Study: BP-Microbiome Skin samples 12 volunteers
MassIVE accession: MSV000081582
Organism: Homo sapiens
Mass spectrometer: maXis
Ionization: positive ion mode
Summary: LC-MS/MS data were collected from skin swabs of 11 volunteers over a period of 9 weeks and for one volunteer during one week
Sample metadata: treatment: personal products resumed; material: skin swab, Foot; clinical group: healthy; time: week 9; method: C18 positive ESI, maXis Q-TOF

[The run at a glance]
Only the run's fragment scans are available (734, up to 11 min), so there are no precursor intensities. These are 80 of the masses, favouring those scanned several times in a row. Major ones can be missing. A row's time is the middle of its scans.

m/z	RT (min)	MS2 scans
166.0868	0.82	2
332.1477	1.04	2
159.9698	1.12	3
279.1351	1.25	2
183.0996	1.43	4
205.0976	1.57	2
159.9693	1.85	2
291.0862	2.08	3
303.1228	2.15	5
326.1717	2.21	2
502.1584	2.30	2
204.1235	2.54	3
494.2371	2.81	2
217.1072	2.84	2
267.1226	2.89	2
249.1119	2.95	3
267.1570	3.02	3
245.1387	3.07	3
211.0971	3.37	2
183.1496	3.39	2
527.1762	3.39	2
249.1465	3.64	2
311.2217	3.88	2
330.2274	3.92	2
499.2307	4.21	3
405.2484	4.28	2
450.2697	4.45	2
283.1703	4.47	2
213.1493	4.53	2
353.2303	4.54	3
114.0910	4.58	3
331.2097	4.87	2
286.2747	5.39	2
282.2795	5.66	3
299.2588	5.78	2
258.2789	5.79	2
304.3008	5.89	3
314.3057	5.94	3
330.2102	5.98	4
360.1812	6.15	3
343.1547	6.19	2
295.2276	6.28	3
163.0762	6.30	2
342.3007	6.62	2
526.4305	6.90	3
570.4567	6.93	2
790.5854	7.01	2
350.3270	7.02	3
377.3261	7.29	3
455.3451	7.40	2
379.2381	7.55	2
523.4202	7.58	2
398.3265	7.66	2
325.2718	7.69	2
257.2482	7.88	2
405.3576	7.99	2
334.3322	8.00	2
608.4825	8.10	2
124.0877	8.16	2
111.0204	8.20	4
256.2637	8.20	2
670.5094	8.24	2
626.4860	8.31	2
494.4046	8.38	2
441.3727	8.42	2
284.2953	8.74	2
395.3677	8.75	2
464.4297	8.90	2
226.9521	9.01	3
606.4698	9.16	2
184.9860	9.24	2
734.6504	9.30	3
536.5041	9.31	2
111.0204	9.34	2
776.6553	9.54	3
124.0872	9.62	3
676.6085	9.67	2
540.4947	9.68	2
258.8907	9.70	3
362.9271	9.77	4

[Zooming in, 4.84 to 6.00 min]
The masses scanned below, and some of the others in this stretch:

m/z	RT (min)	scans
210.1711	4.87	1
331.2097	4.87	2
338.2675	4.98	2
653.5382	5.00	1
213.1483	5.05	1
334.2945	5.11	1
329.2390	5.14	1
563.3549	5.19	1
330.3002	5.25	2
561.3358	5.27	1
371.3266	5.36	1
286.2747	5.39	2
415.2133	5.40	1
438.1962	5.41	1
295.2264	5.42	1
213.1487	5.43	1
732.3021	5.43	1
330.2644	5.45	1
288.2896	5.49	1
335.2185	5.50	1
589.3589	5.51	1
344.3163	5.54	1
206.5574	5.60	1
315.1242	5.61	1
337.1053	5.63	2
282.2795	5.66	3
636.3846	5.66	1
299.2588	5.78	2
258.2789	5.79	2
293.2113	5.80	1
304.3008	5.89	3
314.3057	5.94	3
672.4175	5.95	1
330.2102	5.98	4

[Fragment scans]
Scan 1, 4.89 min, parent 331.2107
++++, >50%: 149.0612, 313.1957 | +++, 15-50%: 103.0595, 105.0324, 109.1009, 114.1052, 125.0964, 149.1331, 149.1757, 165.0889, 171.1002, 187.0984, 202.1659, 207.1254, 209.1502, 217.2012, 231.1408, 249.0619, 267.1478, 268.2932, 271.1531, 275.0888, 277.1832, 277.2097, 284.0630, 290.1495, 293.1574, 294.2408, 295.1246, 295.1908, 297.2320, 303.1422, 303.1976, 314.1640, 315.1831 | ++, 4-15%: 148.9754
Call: Precursor loses 2 H2O to 295.1908, C5H7NO3 to 202.1659. Fragments with one fitting formula: 149.1331 C11H17+, 109.1009 C8H13+. No formula scored well. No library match.

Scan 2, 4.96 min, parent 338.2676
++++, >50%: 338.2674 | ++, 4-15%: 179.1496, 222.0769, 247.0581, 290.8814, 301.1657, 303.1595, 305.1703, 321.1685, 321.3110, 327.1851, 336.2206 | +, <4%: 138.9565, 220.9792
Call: Ion formula probably C18H37NNaO3+. Another ion of the same compound would help confirm this.

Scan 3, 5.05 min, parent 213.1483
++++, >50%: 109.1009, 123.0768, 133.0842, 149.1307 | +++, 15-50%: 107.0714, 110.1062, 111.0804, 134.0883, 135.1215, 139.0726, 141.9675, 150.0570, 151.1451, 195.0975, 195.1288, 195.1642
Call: Ion formula probably C12H21O3+. Some main peaks are unassigned, so the spectrum may be mixed.

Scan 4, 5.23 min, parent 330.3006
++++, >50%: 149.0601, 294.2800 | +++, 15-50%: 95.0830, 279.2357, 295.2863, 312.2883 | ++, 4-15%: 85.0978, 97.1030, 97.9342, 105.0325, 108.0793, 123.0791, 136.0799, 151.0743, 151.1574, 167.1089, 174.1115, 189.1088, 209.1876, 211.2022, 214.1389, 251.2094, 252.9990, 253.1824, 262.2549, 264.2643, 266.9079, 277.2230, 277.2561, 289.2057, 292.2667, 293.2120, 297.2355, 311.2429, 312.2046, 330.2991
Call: Composition C19H40NO3+; not identified further.

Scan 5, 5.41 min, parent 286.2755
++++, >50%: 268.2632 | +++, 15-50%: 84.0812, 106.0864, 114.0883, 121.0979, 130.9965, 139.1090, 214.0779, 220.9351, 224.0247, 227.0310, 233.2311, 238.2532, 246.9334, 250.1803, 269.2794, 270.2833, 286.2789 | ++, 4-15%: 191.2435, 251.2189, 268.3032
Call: Ion formula probably C17H36NO2+. Some main peaks are unassigned, so the spectrum may be mixed.

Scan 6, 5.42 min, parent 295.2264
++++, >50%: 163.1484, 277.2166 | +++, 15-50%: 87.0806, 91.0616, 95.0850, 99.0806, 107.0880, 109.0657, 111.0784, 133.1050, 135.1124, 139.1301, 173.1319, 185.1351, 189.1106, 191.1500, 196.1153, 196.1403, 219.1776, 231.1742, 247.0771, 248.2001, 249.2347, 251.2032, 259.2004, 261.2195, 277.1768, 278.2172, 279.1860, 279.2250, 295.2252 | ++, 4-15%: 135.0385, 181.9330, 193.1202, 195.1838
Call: Composition C18H31O3+; not identified further. Some main peaks are unassigned, so the spectrum may be mixed.

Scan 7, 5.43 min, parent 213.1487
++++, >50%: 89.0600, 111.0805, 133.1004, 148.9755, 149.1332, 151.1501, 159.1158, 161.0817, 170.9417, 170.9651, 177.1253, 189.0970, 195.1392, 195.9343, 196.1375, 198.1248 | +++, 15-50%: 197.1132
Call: Likely formula C12H20O3 ([M+H]+, ion C12H21O3+).

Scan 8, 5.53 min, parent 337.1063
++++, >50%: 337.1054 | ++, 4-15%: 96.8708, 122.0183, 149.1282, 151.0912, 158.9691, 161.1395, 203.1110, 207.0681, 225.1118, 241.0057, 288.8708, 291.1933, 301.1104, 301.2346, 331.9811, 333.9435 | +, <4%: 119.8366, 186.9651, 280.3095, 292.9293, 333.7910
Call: Composition C18H18NaO5+; not identified further. Another ion of the same compound would help confirm this.

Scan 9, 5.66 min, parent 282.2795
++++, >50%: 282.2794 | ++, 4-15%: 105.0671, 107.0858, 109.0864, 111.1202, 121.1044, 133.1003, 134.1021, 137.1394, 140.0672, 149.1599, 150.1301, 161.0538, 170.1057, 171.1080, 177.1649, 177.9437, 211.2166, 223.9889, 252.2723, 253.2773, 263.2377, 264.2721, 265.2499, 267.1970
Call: Composition C18H36NO+; not identified further. A better scan would help confirm this.

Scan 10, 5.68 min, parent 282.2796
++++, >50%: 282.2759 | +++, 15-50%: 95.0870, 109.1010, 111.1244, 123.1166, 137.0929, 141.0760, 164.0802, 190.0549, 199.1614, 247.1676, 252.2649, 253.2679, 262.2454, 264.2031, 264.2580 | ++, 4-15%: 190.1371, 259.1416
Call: Fragments with one fitting formula: 123.1166 C9H15+, 109.1010 C8H13+. No formula scored well. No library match.

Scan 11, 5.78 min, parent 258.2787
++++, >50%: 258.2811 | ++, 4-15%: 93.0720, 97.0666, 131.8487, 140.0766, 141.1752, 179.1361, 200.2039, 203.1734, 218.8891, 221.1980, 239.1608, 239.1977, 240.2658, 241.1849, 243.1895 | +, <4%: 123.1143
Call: Ion formula probably C16H36NO+. A better scan would help confirm this.

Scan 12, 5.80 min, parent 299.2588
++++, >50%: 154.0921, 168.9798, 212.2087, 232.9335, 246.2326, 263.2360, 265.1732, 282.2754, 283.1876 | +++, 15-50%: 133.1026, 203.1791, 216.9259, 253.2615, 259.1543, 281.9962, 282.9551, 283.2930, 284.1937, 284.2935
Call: Composition C18H35O3+; not identified further. A better scan would help confirm this. Some main peaks are unassigned, so the spectrum may be mixed.

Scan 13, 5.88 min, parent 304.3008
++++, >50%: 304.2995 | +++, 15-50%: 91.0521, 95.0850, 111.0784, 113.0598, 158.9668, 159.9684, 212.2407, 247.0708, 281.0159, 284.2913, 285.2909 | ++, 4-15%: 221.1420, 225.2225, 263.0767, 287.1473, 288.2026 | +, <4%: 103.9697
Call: Ion formula probably C21H38N+. Some main peaks are unassigned, so the spectrum may be mixed.

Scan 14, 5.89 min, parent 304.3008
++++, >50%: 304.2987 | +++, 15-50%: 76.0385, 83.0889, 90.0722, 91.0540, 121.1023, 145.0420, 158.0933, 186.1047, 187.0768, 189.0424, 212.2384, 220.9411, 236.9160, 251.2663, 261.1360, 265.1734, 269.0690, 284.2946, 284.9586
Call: Composition C21H38N+; not identified further. A better scan would help confirm this. Some main peaks are unassigned, so the spectrum may be mixed.

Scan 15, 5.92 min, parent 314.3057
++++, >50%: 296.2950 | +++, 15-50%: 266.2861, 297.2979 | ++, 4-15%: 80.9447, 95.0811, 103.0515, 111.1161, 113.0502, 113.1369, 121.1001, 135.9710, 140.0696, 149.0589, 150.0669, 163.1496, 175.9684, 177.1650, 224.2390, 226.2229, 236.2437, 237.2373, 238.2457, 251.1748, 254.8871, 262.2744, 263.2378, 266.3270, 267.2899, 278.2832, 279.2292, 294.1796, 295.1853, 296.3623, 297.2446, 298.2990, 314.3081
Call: Ion formula probably C19H40NO2+.
Possible structures for C19H39NO2 [M+H]+ (probability):
0.15 2-(methylamino)octadec-4-ene-1,3-diol, CCCCCCCCCCCCCC=CC(O)C(CO)NC
0.85 other
Assigned peaks:
111.1161 C8H15+
121.1001 C9H13+
224.2390 C15H30N+
266.2861 C18H36N+
278.2832 C19H36N+
296.2950 C19H38NO+
314.3081 precursor

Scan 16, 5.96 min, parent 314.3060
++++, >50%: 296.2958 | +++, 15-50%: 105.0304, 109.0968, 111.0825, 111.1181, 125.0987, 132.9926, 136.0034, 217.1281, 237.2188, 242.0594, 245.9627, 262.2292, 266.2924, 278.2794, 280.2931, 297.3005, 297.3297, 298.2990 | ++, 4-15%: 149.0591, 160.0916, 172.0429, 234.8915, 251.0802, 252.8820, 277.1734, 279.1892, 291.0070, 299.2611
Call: Composition C19H40NO2+; not identified further. Some main peaks are unassigned, so the spectrum may be mixed.

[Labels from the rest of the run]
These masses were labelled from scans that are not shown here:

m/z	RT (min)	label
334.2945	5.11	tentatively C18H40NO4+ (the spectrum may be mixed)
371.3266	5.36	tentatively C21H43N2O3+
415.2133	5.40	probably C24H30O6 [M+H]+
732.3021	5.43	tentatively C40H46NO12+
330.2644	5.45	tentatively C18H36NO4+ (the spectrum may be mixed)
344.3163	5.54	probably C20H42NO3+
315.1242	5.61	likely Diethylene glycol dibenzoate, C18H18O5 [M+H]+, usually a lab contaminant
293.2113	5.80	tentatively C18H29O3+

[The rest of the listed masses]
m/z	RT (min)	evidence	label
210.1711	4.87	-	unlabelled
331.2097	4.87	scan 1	unlabelled
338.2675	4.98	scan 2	tentatively C18H37NNaO3+
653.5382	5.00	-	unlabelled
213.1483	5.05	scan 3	tentatively C12H21O3+ (the spectrum may be mixed)
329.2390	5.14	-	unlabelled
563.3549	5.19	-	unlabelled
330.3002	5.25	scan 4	probably C19H40NO3+
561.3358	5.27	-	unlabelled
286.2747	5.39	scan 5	tentatively C17H36NO2+ (the spectrum may be mixed)
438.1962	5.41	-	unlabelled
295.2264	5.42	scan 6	probably C18H31O3+ (the spectrum may be mixed)
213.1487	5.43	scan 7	probably C12H20O3 [M+H]+
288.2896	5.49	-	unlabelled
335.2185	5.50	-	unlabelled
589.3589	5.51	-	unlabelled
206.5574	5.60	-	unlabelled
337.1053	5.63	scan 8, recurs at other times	probably C18H18NaO5+ (perhaps background, or a peak's tail)
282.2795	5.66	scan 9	probably C18H36NO+
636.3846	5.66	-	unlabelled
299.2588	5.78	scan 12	probably C18H35O3+ (the spectrum may be mixed)
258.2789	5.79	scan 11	tentatively C16H36NO+
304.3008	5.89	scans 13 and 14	tentatively C21H38N+ (the spectrum may be mixed)
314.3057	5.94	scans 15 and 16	tentatively C19H40NO2+
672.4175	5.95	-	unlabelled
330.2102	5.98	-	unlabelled